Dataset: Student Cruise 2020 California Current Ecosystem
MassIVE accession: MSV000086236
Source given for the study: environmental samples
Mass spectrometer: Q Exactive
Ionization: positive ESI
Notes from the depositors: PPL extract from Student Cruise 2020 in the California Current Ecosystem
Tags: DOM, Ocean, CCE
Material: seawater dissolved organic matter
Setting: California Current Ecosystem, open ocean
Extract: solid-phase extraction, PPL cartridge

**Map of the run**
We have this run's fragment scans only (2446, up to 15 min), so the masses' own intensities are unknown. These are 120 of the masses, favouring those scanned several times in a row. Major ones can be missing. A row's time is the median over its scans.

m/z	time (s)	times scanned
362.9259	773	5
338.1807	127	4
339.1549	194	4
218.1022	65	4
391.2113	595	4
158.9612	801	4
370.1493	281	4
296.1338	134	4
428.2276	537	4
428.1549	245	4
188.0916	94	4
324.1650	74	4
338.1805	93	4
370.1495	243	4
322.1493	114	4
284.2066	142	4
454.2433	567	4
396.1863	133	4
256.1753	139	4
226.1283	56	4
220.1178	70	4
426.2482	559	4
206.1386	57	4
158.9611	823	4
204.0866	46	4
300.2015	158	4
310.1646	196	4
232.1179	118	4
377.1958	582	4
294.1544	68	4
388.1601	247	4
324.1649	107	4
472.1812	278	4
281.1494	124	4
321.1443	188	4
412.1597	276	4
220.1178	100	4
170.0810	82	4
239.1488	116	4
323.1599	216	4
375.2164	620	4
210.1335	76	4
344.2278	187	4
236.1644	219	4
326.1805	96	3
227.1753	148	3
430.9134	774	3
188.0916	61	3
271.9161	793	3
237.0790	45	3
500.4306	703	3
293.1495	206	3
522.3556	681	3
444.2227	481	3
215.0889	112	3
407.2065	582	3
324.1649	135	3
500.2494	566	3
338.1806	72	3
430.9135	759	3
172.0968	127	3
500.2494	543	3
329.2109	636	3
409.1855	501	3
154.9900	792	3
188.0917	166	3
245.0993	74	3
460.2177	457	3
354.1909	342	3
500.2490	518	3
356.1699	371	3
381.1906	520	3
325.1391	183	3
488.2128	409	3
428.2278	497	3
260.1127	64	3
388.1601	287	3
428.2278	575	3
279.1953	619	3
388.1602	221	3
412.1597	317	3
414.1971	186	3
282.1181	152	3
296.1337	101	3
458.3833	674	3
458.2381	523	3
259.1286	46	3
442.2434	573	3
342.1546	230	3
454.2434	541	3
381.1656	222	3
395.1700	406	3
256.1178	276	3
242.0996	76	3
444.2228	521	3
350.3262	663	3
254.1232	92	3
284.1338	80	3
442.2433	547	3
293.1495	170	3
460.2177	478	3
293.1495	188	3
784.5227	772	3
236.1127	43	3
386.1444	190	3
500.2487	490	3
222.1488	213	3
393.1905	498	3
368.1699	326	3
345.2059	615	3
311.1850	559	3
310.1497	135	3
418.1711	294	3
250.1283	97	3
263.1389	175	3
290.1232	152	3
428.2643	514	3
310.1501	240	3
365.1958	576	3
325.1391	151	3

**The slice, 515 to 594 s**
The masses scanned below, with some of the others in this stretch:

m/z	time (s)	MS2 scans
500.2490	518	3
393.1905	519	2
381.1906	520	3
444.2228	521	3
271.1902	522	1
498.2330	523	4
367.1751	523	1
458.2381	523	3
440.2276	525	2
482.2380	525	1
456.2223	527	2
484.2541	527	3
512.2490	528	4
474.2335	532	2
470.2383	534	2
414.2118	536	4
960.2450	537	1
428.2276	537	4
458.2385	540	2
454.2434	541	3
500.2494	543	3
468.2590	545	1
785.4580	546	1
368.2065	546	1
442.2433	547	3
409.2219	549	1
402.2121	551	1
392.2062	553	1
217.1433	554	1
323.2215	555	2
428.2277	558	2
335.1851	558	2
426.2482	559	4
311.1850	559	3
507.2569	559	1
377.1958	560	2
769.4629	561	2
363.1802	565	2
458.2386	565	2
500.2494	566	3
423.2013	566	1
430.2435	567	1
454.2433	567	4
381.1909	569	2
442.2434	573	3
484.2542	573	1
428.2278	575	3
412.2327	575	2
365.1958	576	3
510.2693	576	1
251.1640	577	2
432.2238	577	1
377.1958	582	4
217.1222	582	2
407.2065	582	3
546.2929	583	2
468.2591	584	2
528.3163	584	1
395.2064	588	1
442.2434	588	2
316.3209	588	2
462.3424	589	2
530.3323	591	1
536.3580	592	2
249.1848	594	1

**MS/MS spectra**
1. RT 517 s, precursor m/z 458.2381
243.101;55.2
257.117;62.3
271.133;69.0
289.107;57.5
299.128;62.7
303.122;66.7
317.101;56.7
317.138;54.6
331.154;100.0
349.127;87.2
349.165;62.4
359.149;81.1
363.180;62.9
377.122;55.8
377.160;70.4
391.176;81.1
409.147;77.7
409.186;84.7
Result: Likely calcium adduct ion: CaC17H39N4O6Na+.

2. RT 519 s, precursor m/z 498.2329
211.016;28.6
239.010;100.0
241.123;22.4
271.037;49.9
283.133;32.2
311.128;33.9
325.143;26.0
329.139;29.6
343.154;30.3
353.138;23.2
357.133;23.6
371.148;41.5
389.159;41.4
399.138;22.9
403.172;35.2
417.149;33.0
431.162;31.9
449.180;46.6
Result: Ion formula C24H36NO10+; adduct and structure open. This scan alone may not settle the call.

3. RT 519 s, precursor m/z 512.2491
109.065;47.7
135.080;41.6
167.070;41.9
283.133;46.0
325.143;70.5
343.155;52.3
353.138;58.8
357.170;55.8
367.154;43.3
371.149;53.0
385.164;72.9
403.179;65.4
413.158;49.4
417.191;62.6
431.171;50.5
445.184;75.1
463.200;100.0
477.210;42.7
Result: C25H38NO10+; most likely C25H34O10 as [M+NH4]+. No structure assigned.

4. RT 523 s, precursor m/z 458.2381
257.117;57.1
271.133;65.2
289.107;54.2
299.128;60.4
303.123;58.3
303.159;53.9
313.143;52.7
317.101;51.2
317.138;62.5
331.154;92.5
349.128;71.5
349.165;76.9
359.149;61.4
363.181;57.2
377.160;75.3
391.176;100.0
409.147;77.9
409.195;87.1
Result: Likely calcium adduct ion: CaC17H39N4O6Na+.

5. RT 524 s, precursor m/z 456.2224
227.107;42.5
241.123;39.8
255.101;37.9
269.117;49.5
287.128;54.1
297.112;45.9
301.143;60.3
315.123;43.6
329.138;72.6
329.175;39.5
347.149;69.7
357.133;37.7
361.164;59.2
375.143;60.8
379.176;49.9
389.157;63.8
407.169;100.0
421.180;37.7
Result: C22H34NO9+; most likely C22H30O9 as [M+NH4]+. No structure assigned.

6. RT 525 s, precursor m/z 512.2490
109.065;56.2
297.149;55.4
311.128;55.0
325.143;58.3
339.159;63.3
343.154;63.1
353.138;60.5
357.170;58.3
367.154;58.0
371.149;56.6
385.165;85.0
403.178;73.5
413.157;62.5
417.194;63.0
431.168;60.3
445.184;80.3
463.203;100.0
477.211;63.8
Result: C25H38NO10+; most likely C25H34O10 as [M+NH4]+. No structure assigned.

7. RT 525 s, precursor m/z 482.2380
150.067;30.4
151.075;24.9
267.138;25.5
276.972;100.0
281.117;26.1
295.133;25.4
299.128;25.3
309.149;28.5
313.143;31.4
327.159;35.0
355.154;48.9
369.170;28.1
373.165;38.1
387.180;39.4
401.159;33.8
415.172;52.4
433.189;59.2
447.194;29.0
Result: C24H36NO9+; most likely C24H32O9 as [M+NH4]+. No structure assigned.
Peaks: m/z 150.067 C9H10O2+•; m/z 151.075 C9H11O2+; m/z 355.154 C21H23O5+; m/z 369.170 C22H25O5+; m/z 373.165 C21H25O6+; m/z 387.180 C22H27O6+

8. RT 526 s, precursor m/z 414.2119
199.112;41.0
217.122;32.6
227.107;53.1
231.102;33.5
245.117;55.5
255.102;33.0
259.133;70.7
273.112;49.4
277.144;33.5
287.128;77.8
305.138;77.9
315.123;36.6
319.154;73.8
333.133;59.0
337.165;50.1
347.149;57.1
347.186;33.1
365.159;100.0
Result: C20H32NO8+; most likely C20H28O8 as [M+NH4]+. No structure assigned.
Peaks: m/z 199.112 C14H15O+; m/z 217.122 C14H17O2+; m/z 227.107 C15H15O2+; m/z 277.144 C16H21O4+; m/z 287.128 C17H19O4+; m/z 305.138 C17H21O5+; m/z 315.123 C18H19O5+; m/z 319.154 C18H23O5+; m/z 337.165 C18H25O6+ loss of C2H7NO2

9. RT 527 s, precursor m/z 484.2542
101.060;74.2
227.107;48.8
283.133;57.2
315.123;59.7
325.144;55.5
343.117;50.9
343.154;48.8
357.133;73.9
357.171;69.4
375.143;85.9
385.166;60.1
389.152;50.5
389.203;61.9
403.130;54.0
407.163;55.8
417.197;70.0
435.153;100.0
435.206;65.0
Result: Best ion formula, uncertain: C24H38NO9+. This scan alone may not settle the call. Much of the strong signal is not assigned to this ion.

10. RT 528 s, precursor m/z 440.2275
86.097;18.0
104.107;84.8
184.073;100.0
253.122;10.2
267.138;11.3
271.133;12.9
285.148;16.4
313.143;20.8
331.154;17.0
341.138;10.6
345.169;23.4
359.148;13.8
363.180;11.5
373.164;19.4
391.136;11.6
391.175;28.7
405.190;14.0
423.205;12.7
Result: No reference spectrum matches. Formula: undetermined. Small ions: 104.107 C5H14NO+, 86.097 C5H12N+.

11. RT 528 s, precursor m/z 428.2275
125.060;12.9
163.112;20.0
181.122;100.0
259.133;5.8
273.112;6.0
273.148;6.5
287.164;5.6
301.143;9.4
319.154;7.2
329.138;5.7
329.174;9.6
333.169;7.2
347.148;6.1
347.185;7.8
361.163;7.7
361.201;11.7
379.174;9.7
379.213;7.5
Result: Best ion formula, uncertain: C21H34NO8+.
Peaks: m/z 125.060 C7H9O2+; m/z 163.112 C11H15O+; m/z 181.122 C11H17O2+; m/z 347.185 C20H27O5+

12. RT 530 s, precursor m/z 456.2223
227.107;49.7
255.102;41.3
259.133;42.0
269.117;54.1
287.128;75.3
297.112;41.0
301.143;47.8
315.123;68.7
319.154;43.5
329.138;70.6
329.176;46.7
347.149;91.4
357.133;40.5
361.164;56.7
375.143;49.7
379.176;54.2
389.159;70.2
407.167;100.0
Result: C22H34NO9+; most likely C22H30O9 as [M+NH4]+. No structure assigned.

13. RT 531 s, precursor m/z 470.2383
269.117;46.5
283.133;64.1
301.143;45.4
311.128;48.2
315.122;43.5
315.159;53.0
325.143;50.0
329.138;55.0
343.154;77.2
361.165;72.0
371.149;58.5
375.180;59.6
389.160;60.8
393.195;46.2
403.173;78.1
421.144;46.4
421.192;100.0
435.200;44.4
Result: Ion formula C23H36NO9+; adduct and structure open.

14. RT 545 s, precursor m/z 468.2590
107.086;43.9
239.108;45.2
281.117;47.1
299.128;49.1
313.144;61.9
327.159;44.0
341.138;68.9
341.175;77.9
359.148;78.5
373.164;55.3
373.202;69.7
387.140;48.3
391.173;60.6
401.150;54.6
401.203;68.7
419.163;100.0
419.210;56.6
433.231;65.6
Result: C24H38NO8+; most likely C24H34O8 as [M+NH4]+. No structure assigned.

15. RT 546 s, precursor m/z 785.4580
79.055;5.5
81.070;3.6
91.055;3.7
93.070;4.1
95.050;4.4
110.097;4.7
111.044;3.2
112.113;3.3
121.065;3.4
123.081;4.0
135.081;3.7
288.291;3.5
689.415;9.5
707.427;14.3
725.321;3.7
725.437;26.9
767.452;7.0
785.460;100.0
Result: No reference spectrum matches. Formula: undetermined. Precursor loses H2O to 767.452. Small ions: 135.081 C9H11O+, 123.081 C8H11O+, 121.065 C8H9O+, 112.113 C7H14N+, 111.044 C6H7O2+, 110.097 C7H12N+, 93.070 C7H9+, 81.070 C6H9+.

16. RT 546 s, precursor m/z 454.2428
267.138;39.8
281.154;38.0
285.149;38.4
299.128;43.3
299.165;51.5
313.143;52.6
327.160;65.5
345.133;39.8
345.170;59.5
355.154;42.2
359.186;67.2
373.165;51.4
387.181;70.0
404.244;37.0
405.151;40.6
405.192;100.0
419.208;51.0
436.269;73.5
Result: Ion formula C23H36NO8+; adduct and structure open.

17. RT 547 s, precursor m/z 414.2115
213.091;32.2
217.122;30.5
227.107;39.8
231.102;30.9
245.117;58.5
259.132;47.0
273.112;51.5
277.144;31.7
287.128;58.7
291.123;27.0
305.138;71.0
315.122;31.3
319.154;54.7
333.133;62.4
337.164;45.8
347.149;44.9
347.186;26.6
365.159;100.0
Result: C20H32NO8+; most likely C20H28O8 as [M+NH4]+. No structure assigned.

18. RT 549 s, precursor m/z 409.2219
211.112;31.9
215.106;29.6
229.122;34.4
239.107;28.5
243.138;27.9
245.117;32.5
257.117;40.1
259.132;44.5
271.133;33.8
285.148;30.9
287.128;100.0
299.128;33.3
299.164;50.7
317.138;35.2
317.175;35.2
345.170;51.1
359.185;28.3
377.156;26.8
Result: C22H33O7+; most likely C22H32O7 as [M+H]+. No structure assigned.

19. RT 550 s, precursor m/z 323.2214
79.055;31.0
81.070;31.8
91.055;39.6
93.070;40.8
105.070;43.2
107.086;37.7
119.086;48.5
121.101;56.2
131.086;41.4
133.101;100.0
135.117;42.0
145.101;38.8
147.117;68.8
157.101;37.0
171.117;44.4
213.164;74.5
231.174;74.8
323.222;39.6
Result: Tentatively the lipid MG 16:4 (C19H30O4, [M+H]+).
Peaks: m/z 79.055 C6H7+; m/z 81.070 C6H9+; m/z 91.055 C7H7+; m/z 93.070 C7H9+; m/z 105.070 C8H9+; m/z 107.086 C8H11+; m/z 119.086 C9H11+; m/z 121.101 C9H13+; m/z 131.086 C10H11+; m/z 133.101 C10H13+; m/z 135.117 C10H15+; m/z 145.101 C11H13+; m/z 147.117 C11H15+; m/z 157.101 C12H13+; m/z 171.117 C13H15+; m/z 213.164 C16H21+; m/z 231.174 C16H23O+ loss of C3H8O3; m/z 323.222 C19H31O4+ precursor

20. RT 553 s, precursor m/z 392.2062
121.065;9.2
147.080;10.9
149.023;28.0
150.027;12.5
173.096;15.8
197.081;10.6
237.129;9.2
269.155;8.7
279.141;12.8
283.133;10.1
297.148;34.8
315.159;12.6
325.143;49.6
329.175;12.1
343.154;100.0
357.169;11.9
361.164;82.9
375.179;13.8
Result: C21H30NO6+; most likely C21H26O6 as [M+NH4]+. No structure assigned.

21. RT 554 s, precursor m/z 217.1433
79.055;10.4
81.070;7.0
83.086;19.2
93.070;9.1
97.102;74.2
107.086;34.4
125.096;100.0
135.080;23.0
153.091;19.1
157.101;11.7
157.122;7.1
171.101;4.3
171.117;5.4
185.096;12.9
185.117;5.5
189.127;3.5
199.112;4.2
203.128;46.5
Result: [M+H]+ of C11H20O4, probably Dimethyl azelate, COC(=O)CCCCCCCC(=O)OC. Class: Fatty Acyls.
Peaks: m/z 79.055 C6H7+; m/z 81.070 C6H9+; m/z 83.086 C6H11+; m/z 93.070 C7H9+; m/z 97.102 C7H13+; m/z 107.086 C8H11+; m/z 125.096 C8H13O+ loss of C3H8O3; m/z 135.080 C9H11O+; m/z 153.091 C9H13O2+; m/z 157.122 C9H17O2+ (piece *CCCCCCCC(=O)OC); m/z 171.101 C9H15O3+ loss of C2H6O; m/z 203.128 C10H19O4+ loss of CH2
Candidates for C11H20O4 [M+H]+, with the chance of each: Dimethyl azelate, COC(=O)CCCCCCCC(=O)OC: 0.70; 10-Methoxy-10-oxodecanoic acid, COC(=O)CCCCCCCCC(=O)O: 0.04; not listed: 0.26

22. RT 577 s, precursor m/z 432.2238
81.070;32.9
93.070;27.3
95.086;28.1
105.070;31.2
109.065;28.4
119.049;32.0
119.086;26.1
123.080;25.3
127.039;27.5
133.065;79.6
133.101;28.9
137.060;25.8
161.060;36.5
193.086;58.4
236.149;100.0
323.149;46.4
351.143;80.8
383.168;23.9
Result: Best ion formula, uncertain: C21H30N5O5+. This spectrum alone may not be enough to confirm it.
Peaks: m/z 81.070 C6H9+; m/z 93.070 C7H9+; m/z 95.086 C7H11+; m/z 105.070 C8H9+; m/z 109.065 C7H9O+; m/z 119.049 C8H7O+; m/z 119.086 C9H11+; m/z 123.080 C8H11O+; m/z 127.039 C6H7O3+; m/z 133.065 C9H9O+; m/z 133.101 C10H13+; m/z 137.060 C8H9O2+; m/z 161.060 C10H9O2+; m/z 193.086 C11H13O3+; m/z 236.149 C10H22NO5+; m/z 323.149 C15H21N3O5+•

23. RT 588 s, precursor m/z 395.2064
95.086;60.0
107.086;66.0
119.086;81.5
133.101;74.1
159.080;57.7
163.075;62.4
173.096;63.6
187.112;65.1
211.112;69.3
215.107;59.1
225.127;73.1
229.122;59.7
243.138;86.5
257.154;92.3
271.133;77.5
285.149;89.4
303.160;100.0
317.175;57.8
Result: C21H31O7+; most likely C21H30O7 as [M+H]+. No structure assigned.
Peaks: m/z 95.086 C7H11+; m/z 107.086 C8H11+; m/z 119.086 C9H11+; m/z 133.101 C10H13+; m/z 159.080 C11H11O+; m/z 163.075 C10H11O2+; m/z 173.096 C12H13O+; m/z 187.112 C13H15O+; m/z 211.112 C15H15O+; m/z 215.107 C14H15O2+; m/z 229.122 C15H17O2+; m/z 257.154 C17H21O2+; m/z 285.149 C18H21O3+; m/z 303.160 C18H23O4+ loss of C3H8O3; m/z 317.175 C19H25O4+ loss of C2H6O3

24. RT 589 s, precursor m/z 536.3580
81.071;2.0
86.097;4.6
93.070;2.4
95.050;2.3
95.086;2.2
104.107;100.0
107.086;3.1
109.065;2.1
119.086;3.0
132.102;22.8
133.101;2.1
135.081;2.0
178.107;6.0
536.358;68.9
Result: Ion formula C30H50NO7+; adduct and structure open.
Peaks: m/z 86.097 C5H12N+; m/z 104.107 C5H14NO+; m/z 132.102 C6H14NO2+; m/z 178.107 C7H16NO4+; m/z 536.358 C30H50NO7+ precursor

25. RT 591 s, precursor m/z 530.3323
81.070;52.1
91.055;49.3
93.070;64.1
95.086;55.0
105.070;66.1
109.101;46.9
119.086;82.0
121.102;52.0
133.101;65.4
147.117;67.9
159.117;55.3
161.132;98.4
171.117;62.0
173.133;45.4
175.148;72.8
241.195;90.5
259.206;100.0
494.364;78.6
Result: C27H48NO9+; most likely C27H44O9 as [M+NH4]+. No structure assigned.
Peaks: m/z 81.070 C6H9+; m/z 91.055 C7H7+; m/z 93.070 C7H9+; m/z 95.086 C7H11+; m/z 105.070 C8H9+; m/z 109.101 C8H13+; m/z 119.086 C9H11+; m/z 121.102 C9H13+; m/z 133.101 C10H13+; m/z 147.117 C11H15+; m/z 159.117 C12H15+; m/z 161.132 C12H17+; m/z 171.117 C13H15+; m/z 173.133 C13H17+; m/z 175.148 C13H19+; m/z 241.195 C18H25+; m/z 259.206 C18H27O+

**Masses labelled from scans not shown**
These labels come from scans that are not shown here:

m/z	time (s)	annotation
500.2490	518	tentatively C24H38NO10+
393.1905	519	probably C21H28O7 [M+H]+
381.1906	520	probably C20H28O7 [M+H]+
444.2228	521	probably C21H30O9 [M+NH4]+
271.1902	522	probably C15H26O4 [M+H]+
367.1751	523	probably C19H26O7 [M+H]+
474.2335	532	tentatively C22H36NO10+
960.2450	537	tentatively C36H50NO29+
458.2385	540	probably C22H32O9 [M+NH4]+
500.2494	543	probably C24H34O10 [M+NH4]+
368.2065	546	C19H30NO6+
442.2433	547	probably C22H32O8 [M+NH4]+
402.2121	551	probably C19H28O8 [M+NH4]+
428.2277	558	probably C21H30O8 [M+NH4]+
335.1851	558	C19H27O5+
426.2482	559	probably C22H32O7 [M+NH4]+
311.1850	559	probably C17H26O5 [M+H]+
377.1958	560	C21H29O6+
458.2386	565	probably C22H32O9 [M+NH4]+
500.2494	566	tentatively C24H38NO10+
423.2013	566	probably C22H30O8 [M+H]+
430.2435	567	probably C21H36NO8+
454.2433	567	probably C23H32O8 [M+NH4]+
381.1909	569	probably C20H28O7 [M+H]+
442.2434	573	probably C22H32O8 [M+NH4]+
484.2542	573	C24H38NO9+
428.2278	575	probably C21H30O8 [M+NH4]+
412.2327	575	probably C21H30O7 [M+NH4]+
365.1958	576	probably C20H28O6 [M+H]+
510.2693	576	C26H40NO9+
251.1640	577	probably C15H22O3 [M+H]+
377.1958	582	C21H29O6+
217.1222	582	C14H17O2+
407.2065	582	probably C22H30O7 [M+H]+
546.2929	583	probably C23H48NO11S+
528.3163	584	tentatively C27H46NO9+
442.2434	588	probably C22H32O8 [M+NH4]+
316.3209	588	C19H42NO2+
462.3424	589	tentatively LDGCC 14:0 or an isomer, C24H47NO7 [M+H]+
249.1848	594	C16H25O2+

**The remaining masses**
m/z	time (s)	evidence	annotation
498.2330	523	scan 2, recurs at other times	probably C24H36NO10+ (perhaps background, or a peak's tail)
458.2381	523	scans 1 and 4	probably a calcium adduct ion
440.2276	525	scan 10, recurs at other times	no label (perhaps background, or a peak's tail)
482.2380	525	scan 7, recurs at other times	probably C24H32O9 [M+NH4]+ (perhaps background, or a peak's tail)
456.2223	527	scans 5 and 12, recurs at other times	probably C22H30O9 [M+NH4]+ (perhaps background, or a peak's tail)
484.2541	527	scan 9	tentatively C24H38NO9+ (the spectrum may be mixed)
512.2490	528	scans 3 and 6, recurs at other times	probably C25H34O10 [M+NH4]+ (perhaps background, or a peak's tail)
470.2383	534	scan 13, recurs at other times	probably C23H36NO9+ (perhaps background, or a peak's tail)
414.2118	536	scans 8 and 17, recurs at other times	probably C20H28O8 [M+NH4]+ (perhaps background, or a peak's tail)
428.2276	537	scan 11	tentatively C21H34NO8+
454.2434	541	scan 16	probably C23H36NO8+
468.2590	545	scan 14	probably C24H34O8 [M+NH4]+
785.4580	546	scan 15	no label
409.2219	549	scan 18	probably C22H32O7 [M+H]+
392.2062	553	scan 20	probably C21H26O6 [M+NH4]+
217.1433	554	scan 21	likely Dimethyl azelate, C11H20O4 [M+H]+
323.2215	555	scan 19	tentatively MG 16:4, C19H30O4 [M+H]+
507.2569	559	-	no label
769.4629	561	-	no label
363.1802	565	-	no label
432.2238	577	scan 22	tentatively C21H30N5O5+
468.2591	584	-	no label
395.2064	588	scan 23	probably C21H30O7 [M+H]+
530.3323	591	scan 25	probably C27H44O9 [M+NH4]+
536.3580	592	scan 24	C30H50NO7+